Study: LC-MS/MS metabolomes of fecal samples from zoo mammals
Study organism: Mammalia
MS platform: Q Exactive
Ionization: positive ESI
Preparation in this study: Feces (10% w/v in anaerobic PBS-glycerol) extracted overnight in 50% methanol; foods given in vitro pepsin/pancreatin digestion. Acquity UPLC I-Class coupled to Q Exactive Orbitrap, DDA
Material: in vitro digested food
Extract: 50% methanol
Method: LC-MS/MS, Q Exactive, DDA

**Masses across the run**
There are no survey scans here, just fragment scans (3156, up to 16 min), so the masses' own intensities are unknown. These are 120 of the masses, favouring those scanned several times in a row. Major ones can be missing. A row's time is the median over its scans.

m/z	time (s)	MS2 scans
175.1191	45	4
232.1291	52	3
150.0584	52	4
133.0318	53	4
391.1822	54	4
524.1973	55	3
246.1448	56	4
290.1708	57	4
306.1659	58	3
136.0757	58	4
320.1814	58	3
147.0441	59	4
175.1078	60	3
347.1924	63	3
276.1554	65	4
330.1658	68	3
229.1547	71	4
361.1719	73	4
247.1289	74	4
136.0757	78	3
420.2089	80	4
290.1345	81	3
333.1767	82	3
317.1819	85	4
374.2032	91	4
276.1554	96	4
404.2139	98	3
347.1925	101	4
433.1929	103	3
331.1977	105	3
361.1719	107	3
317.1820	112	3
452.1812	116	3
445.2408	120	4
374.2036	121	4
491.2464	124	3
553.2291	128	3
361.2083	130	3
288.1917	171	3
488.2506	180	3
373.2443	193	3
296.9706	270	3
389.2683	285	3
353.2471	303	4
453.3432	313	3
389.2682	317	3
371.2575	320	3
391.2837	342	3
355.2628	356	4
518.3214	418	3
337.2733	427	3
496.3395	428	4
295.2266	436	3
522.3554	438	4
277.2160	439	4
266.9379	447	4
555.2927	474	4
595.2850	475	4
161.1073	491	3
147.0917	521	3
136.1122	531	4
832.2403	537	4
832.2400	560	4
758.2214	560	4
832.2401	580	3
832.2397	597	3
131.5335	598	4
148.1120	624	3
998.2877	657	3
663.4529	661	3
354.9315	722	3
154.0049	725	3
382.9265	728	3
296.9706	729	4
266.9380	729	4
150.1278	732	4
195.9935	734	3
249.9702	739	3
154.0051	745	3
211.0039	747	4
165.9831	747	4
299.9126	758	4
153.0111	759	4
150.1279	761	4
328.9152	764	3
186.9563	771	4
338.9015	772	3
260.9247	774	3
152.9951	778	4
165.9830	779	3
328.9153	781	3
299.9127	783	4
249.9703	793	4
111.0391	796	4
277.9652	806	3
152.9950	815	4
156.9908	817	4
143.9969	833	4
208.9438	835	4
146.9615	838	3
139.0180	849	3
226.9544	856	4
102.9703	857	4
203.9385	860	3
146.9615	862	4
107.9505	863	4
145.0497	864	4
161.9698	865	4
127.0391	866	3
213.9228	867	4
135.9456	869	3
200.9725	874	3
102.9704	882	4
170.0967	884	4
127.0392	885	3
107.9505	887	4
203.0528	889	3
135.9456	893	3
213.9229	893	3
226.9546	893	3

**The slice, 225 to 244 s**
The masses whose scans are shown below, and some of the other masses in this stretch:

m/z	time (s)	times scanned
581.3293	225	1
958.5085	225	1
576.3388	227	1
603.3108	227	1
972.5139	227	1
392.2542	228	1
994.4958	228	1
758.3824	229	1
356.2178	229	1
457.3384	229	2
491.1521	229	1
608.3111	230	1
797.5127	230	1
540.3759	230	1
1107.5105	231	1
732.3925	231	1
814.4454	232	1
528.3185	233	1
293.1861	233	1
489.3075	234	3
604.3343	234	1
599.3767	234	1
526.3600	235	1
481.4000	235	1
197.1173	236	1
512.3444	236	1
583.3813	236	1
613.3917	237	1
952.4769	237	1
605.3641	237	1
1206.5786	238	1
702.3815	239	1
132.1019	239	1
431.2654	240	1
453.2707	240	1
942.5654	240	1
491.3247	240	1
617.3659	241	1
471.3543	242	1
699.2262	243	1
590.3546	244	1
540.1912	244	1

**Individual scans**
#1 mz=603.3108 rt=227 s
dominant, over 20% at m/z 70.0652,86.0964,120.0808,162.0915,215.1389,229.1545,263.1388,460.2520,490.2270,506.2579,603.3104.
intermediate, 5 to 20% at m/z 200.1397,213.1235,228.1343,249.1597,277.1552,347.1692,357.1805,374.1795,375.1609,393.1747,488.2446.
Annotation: Low-mass fragments fit 120.0808 C8H10N+, 86.0964 C5H12N+, 70.0652 C4H8N+. Possible markers: 120.0808 (phenylalanine immonium), 86.0964 (leucine or isoleucine immonium), 70.0652 (proline immonium).

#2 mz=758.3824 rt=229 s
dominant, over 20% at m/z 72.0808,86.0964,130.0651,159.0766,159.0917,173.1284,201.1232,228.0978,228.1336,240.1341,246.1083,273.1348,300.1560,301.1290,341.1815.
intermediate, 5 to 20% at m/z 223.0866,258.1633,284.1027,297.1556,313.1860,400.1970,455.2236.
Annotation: Likely formula C35H51N9O10 ([M+H]+, ion C35H52N9O10+).
Assigned peaks: 72.0808 C4H10N+ | 86.0964 C5H12N+ | 130.0651 C9H8N+ | 159.0766 C6H11N2O3+ | 159.0917 C10H11N2+ | 173.1284 C8H17N2O2+ | 201.1232 C9H17N2O3+ | 223.0866 C14H11N2O+ | 228.0978 C9H14N3O4+ | 228.1336 C10H18N3O3+ | 240.1341 C11H18N3O3+ | 246.1083 C9H16N3O5+ | 273.1348 C14H17N4O2+ | 284.1027 C15H14N3O3+ | 297.1556 C13H21N4O4+

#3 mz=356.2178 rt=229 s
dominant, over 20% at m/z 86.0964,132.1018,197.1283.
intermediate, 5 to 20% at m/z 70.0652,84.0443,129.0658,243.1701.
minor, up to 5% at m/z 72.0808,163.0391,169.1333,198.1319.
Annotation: Composition C17H30N3O5+; not identified further.
Assigned peaks: 70.0652 C4H8N+ | 84.0443 C4H6NO+ | 86.0964 C5H12N+ | 129.0658 C5H9N2O2+ | 132.1018 C6H14NO2+ | 163.0391 C9H7O3+ | 197.1283 C10H17N2O2+ (loss of C7H13NO3) | 243.1701 C12H23N2O3+ (loss of C5H7NO2)

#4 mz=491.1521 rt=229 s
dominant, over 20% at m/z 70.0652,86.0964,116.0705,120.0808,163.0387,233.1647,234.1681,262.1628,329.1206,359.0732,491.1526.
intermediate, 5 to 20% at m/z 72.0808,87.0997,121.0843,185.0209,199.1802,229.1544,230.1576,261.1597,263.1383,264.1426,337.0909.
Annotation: Low-mass fragments fit 120.0808 C8H10N+, 116.0705 C5H10NO2+, 86.0964 C5H12N+, 72.0808 C4H10N+, 70.0652 C4H8N+. Possible markers: 120.0808 (phenylalanine immonium), 86.0964 (leucine or isoleucine immonium), 70.0652 (proline immonium).

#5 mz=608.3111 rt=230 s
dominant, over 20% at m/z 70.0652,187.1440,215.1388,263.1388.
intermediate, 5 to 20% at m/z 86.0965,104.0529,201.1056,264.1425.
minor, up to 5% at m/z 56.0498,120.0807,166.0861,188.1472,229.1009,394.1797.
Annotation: Likely formula C29H45N5O7S ([M+H]+, ion C29H46N5O7S+).
Candidates for C29H45N5O7S [M+H]+, with the chance of each: 0.12 CCC(C)C(NC(=O)C(N)C(C)O)C(=O)NC(CCSC)C(=O)N1CCCC1C(=O)NC(Cc1ccccc1)C(=O)O (in silico) | 0.88 none of these
Assigned peaks: 70.0652 C4H8N+ | 86.0965 C5H12N+ | 104.0529 C4H10NS+ | 187.1440 C9H19N2O2+ | 201.1056 C9H17N2OS+ | 215.1388 C10H19N2O3+ | 263.1388 C14H19N2O3+

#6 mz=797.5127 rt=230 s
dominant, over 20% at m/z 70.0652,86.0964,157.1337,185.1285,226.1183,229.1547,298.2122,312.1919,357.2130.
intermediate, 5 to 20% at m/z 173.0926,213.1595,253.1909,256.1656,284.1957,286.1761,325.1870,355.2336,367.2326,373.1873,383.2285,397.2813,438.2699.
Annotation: Likely formula C38H68N8O10 ([M+H]+, ion C38H69N8O10+).
Assigned peaks: 70.0652 C4H8N+ | 86.0964 C5H12N+ | 157.1337 C8H17N2O+ | 173.0926 C7H13N2O3+ | 185.1285 C9H17N2O2+ | 213.1595 C11H21N2O2+ | 226.1183 C10H16N3O3+ | 229.1547 C11H21N2O3+ | 253.1909 C14H25N2O2+ | 256.1656 C12H22N3O3+ | 286.1761 C13H24N3O4+ | 298.2122 C15H28N3O3+ | 325.1870 C15H25N4O4+

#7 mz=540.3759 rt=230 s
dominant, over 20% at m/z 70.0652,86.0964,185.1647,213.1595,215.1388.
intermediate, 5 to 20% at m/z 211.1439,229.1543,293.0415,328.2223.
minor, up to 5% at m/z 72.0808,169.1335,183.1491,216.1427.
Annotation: Likely formula C27H49N5O6 ([M+H]+, ion C27H50N5O6+). Likely class: Polypeptides.
Assigned peaks: 70.0652 C4H8N+ | 86.0964 C5H12N+ | 185.1647 C10H21N2O+ | 211.1439 C11H19N2O2+ | 213.1595 C11H21N2O2+ | 215.1388 C10H19N2O3+ | 229.1543 C11H21N2O3+ | 328.2223 C16H30N3O4+

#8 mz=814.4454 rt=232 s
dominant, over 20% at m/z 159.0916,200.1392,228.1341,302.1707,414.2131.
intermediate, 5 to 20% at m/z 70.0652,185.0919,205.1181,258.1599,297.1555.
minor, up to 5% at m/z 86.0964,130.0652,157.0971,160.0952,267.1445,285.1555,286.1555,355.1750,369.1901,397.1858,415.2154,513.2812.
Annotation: Likely formula C39H59N9O10 ([M+H]+, ion C39H60N9O10+).
Candidates for C39H59N9O10 [M+H]+, with the chance of each: 0.11 CC(C)CC(NC(=O)C(N)CC(N)=O)C(=O)NC(Cc1c[nH]c2ccccc12)C(=O)NC(C(=O)N1CCCC1C(=O)NC(CO)C(=O)NC(C(=O)O)C(C)C)C(C)C (in silico) | 0.89 none of these
Assigned peaks: 70.0652 C4H8N+ | 86.0964 C5H12N+ | 159.0916 C10H11N2+ | 185.0919 C8H13N2O3+ | 200.1392 C9H18N3O2+ | 205.1181 C8H17N2O4+ | 228.1341 C10H18N3O3+ | 258.1599 C15H20N3O+ | 297.1555 C13H21N4O4+ | 302.1707 C13H24N3O5+

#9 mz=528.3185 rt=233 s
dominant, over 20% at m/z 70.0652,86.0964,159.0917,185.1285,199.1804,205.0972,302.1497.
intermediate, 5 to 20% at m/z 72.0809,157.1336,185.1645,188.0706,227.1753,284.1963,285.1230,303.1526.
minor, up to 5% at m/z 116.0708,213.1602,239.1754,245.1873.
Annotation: Likely formula C28H41N5O5 ([M+H]+, ion C28H42N5O5+).
Candidates for C28H41N5O5 [M+H]+, with the chance of each: 0.07 CCC(C)C(NC(=O)C(N)CC(C)C)C(=O)N1CCCC1C(=O)NC(Cc1c[nH]c2ccccc12)C(=O)O (in silico) | 0.04 CCC(C)C(N)C(=O)NC(C(=O)N1CCCC1C(=O)NC(Cc1c[nH]c2ccccc12)C(=O)O)C(C)CC (in silico) | 0.89 none of these
Assigned peaks: 70.0652 C4H8N+ | 72.0809 C4H10N+ | 86.0964 C5H12N+ | 157.1336 C8H17N2O+ | 159.0917 C10H11N2+ | 185.1285 C9H17N2O2+ | 185.1645 C10H21N2O+ | 188.0706 C11H10NO2+ | 199.1804 C11H23N2O+ | 205.0972 C11H13N2O2+ | 213.1602 C11H21N2O2+ | 227.1753 C12H23N2O2+ | 284.1963 C14H26N3O3+ | 285.1230 C16H17N2O3+ | 302.1497 C16H20N3O3+

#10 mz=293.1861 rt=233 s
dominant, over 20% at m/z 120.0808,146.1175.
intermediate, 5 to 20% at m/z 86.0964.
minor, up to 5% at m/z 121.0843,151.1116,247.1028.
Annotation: Likely formula C16H24N2O3 ([M+H]+, ion C16H25N2O3+).
Candidates for C16H24N2O3 [M+H]+, with the chance of each: 0.46 COC(=O)C(CC(C)C)NC(=O)C(N)Cc1ccccc1 | 0.07 COC(=O)C(Cc1ccccc1)NC(=O)C(N)CC(C)C | 0.03 CCC(C)C(NC(=O)C(N)Cc1ccccc1)C(=O)OC (in silico) | 0.44 none of these
Assigned peaks: 86.0964 C5H12N+ | 120.0808 C8H10N+ (loss of C8H15NO3) | 146.1175 C7H16NO2+ (loss of C9H9NO) | 151.1116 C10H15O+ (loss of C6H10N2O2)

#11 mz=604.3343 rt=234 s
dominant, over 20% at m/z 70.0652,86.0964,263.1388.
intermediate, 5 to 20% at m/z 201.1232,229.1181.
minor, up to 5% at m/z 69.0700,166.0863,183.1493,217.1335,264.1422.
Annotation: Composition C30H46N5O8+; not identified further.
Assigned peaks: 70.0652 C4H8N+ | 86.0964 C5H12N+ | 201.1232 C9H17N2O3+ | 229.1181 C10H17N2O4+ | 263.1388 C14H19N2O3+

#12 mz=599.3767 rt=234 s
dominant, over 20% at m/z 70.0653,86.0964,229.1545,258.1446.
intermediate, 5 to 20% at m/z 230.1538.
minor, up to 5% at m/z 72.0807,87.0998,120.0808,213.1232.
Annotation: Composition C28H51N6O8+; not identified further. Likely class: Polypeptides.
Assigned peaks: 70.0653 C4H8N+ | 86.0964 C5H12N+ | 213.1232 C10H17N2O3+ | 229.1545 C11H21N2O3+ | 230.1538 C15H20NO+ | 258.1446 C11H20N3O4+

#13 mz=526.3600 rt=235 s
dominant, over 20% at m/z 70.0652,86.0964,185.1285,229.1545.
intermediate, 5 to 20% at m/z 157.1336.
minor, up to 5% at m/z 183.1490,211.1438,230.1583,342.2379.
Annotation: Composition C26H48N5O6+; not identified further.
Assigned peaks: 70.0652 C4H8N+ | 86.0964 C5H12N+ | 157.1336 C8H17N2O+ | 183.1490 C10H19N2O+ | 185.1285 C9H17N2O2+ | 229.1545 C11H21N2O3+

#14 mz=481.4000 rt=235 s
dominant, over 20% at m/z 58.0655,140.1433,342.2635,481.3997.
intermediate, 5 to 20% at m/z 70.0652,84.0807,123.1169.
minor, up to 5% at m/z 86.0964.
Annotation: [M+H]+ of Bis(2,2,6,6-tetramethyl-4-piperidyl)sebacate (C28H52N2O4); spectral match. CC1(C)CC(OC(=O)CCCCCCCCC(=O)OC2CC(C)(C)NC(C)(C)C2)CC(C)(C)N1.
Assigned peaks: 58.0655 C3H8N+ | 70.0652 C4H8N+ | 84.0807 C5H10N+ tetrahydropyridinium (piperidine type) | 86.0964 C5H12N+ | 123.1169 C9H15+ | 140.1433 C9H18N+ from *C1CC(C)(C)NC(C)(C)C1 | 342.2635 C19H36NO4+ from *OC(=O)CCCCCCCCC(=O)OC1CC(C)(C)NC(C)(C)C1 | 481.3997 C28H53N2O4+ precursor

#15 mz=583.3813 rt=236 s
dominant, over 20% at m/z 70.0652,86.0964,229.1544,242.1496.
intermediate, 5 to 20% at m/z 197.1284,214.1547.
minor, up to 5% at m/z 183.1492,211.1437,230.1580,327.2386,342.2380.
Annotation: Composition C28H51N6O7+; not identified further.
Assigned peaks: 70.0652 C4H8N+ | 86.0964 C5H12N+ | 197.1284 C10H17N2O2+ | 214.1547 C10H20N3O2+ | 229.1544 C11H21N2O3+ | 242.1496 C11H20N3O3+

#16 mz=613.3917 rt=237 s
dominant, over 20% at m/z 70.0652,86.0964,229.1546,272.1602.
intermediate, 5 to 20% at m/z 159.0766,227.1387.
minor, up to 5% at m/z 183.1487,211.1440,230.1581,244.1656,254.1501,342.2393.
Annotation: Likely formula C29H52N6O8 ([M+H]+, ion C29H53N6O8+).
Assigned peaks: 70.0652 C4H8N+ | 86.0964 C5H12N+ | 159.0766 C6H11N2O3+ | 183.1487 C10H19N2O+ | 227.1387 C11H19N2O3+ | 229.1546 C11H21N2O3+ | 244.1656 C11H22N3O3+ | 272.1602 C12H22N3O4+

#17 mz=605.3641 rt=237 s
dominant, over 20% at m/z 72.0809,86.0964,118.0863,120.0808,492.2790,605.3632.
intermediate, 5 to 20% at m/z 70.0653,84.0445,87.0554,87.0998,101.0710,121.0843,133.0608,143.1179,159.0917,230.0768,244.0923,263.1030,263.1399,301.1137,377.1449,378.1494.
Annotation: Likely formula C28H50N6O7 ([M+Na]+, ion C28H50N6NaO7+). Another ion of the same compound would help confirm this.
Assigned peaks: 70.0653 C4H8N+ | 72.0809 C4H10N+ | 84.0445 C4H6NO+ | 86.0964 C5H12N+ | 87.0554 C3H7N2O+ | 101.0710 C4H9N2O+ | 118.0863 C5H12NO2+ | 120.0808 C8H10N+ | 133.0608 C4H9N2O3+ | 143.1179 C7H15N2O+ | 159.0917 C10H11N2+ | 230.0768 C8H12N3O5+ | 244.0923 C9H14N3O5+ | 301.1137 C11H17N4O6+ | 492.2790 C22H39N5NaO6+ (loss of C6H11NO) | 605.3632 C28H50N6NaO7+ precursor

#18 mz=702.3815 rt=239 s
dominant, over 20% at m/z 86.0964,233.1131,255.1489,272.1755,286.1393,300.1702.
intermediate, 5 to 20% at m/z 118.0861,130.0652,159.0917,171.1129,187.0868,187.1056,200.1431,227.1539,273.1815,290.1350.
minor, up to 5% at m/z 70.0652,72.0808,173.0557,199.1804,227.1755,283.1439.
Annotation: Likely formula C34H51N7O9 ([M+H]+, ion C34H52N7O9+). Likely class: Polypeptides.
Assigned peaks: 70.0652 C4H8N+ | 72.0808 C4H10N+ | 86.0964 C5H12N+ | 118.0861 C5H12NO2+ | 130.0652 C9H8N+ | 159.0917 C10H11N2+ | 171.1129 C8H15N2O2+ | 173.0557 C6H9N2O4+ | 187.0868 C11H11N2O+ | 199.1804 C11H23N2O+ | 200.1431 C14H18N+ | 227.1539 C15H19N2+ | 227.1755 C12H23N2O2+ | 233.1131 C9H17N2O5+ | 255.1489 C16H19N2O+ | 272.1755 C16H22N3O+ | 286.1393 C12H20N3O5+ | 300.1702 C17H22N3O2+

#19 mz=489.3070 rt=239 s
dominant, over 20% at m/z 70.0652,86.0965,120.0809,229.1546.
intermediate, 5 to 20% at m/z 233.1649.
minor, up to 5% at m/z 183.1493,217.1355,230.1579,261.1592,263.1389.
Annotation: Composition C26H41N4O5+; not identified further.
Assigned peaks: 70.0652 C4H8N+ | 86.0965 C5H12N+ | 120.0809 C8H10N+ | 183.1493 C10H19N2O+ | 229.1546 C11H21N2O3+ | 233.1649 C14H21N2O+ | 263.1389 C14H19N2O3+

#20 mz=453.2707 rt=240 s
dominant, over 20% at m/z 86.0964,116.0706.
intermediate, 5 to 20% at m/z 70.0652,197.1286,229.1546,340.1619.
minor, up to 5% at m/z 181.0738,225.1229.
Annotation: Likely formula C22H36N4O6 ([M+H]+, ion C22H37N4O6+).
Assigned peaks: 70.0652 C4H8N+ | 86.0964 C5H12N+ | 116.0706 C5H10NO2+ | 197.1286 C10H17N2O2+ | 229.1546 C11H21N2O3+

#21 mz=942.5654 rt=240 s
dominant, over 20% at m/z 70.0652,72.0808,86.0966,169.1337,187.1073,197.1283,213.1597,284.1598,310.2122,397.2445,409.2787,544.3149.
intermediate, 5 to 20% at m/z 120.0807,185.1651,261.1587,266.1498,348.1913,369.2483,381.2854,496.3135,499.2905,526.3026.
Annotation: Low-mass fragments fit 169.1337 C9H17N2O+, 120.0807 C8H10N+, 86.0966 C5H12N+, 72.0808 C4H10N+, 70.0652 C4H8N+. Possible markers: 120.0807 (phenylalanine immonium), 86.0966 (leucine or isoleucine immonium), 70.0652 (proline immonium).

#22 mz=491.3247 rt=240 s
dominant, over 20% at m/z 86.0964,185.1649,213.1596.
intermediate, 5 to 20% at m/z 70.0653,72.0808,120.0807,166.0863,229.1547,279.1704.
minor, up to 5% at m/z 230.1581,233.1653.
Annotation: [M+H]+ of C26H42N4O5; a weak lead is CC(C)CC(N)C(=O)NC(CC(C)C)C(=O)NC(C(=O)NC(Cc1ccccc1)C(=O)O)C(C)C or something close to it.
Assigned peaks: 70.0653 C4H8N+ | 72.0808 C4H10N+ | 86.0964 C5H12N+ | 120.0807 C8H10N+ | 166.0863 C9H12NO2+ | 185.1649 C10H21N2O+ | 213.1596 C11H21N2O2+ | 229.1547 C11H21N2O3+ | 279.1704 C15H23N2O3+

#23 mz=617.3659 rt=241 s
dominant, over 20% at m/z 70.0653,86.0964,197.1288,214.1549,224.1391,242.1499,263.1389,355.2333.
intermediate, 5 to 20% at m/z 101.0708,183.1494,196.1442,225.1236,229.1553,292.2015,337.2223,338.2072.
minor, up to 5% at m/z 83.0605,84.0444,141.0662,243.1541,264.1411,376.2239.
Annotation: Likely formula C31H48N6O7 ([M+H]+, ion C31H49N6O7+).
Assigned peaks: 70.0653 C4H8N+ | 84.0444 C4H6NO+ | 86.0964 C5H12N+ | 101.0708 C4H9N2O+ | 183.1494 C10H19N2O+ | 196.1442 C10H18N3O+ | 197.1288 C10H17N2O2+ | 214.1549 C10H20N3O2+ | 224.1391 C11H18N3O2+ | 225.1236 C11H17N2O3+ | 229.1553 C11H21N2O3+ | 242.1499 C11H20N3O3+ | 263.1389 C14H19N2O3+ | 292.2015 C16H26N3O2+ | 338.2072 C17H28N3O4+ | 355.2333 C17H31N4O4+

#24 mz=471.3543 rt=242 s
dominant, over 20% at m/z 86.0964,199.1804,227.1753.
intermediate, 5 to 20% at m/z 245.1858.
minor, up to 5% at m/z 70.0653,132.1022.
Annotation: Composition C24H47N4O5+; not identified further.
Assigned peaks: 86.0964 C5H12N+ | 199.1804 C11H23N2O+ | 227.1753 C12H23N2O2+ | 245.1858 C12H25N2O3+

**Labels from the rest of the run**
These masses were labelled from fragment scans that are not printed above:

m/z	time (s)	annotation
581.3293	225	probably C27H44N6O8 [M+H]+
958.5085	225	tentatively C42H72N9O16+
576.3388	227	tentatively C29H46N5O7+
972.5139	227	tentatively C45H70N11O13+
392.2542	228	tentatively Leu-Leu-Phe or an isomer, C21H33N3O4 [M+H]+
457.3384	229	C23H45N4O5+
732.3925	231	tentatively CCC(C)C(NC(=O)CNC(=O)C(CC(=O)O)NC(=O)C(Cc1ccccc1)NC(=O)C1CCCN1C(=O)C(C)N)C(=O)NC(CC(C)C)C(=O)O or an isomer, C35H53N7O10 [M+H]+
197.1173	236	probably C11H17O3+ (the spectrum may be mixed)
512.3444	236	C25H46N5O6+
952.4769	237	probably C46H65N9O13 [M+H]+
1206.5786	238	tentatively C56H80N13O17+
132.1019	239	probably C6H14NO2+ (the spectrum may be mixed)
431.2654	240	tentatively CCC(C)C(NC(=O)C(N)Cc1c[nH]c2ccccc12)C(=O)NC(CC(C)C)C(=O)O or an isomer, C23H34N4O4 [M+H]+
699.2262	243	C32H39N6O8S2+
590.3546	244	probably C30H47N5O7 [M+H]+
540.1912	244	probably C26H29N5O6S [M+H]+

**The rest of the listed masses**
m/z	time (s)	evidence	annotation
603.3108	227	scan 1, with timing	probably [M+Na]+ of the molecule that gives 581.3293 (C27H44N6O8)
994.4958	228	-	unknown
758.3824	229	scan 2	probably C35H51N9O10 [M+H]+
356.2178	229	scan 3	C17H30N3O5+
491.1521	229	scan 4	unknown
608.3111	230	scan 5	probably C29H45N5O7S [M+H]+
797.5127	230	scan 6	probably C38H68N8O10 [M+H]+
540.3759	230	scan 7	probably C27H49N5O6 [M+H]+
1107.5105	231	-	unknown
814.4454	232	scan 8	probably C39H59N9O10 [M+H]+
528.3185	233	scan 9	probably C28H41N5O5 [M+H]+
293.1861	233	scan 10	probably C16H24N2O3 [M+H]+
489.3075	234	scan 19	C26H41N4O5+
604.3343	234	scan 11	C30H46N5O8+
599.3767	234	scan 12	C28H51N6O8+
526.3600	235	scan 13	C26H48N5O6+
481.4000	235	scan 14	putatively Bis(2,2,6,6-tetramethyl-4-piperidyl)sebacate, C28H52N2O4 [M+H]+, usually a lab contaminant
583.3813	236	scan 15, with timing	probably [M+H]+ of the molecule that gives 605.3641 (C28H50N6O7)
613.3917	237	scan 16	probably C29H52N6O8 [M+H]+
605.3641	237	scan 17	probably C28H50N6O7 [M+Na]+
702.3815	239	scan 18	probably C34H51N7O9 [M+H]+
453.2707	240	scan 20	probably C22H36N4O6 [M+H]+
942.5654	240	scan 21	unknown
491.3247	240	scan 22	tentatively CC(C)CC(N)C(=O)NC(CC(C)C)C(=O)NC(C(=O)NC(Cc1ccccc1)C(=O)O)C(C)C or an isomer, C26H42N4O5 [M+H]+
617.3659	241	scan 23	probably C31H48N6O7 [M+H]+
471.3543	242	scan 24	C24H47N4O5+

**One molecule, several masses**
- At 225 s, 2 masses probably come from one molecule, C27H44N6O8: 581.3293 [M+H]+ and 603.3108 [M+Na]+.
- At 237 s, 2 masses probably come from one molecule, C28H50N6O7: 605.3641 [M+Na]+ and 583.3813 [M+H]+.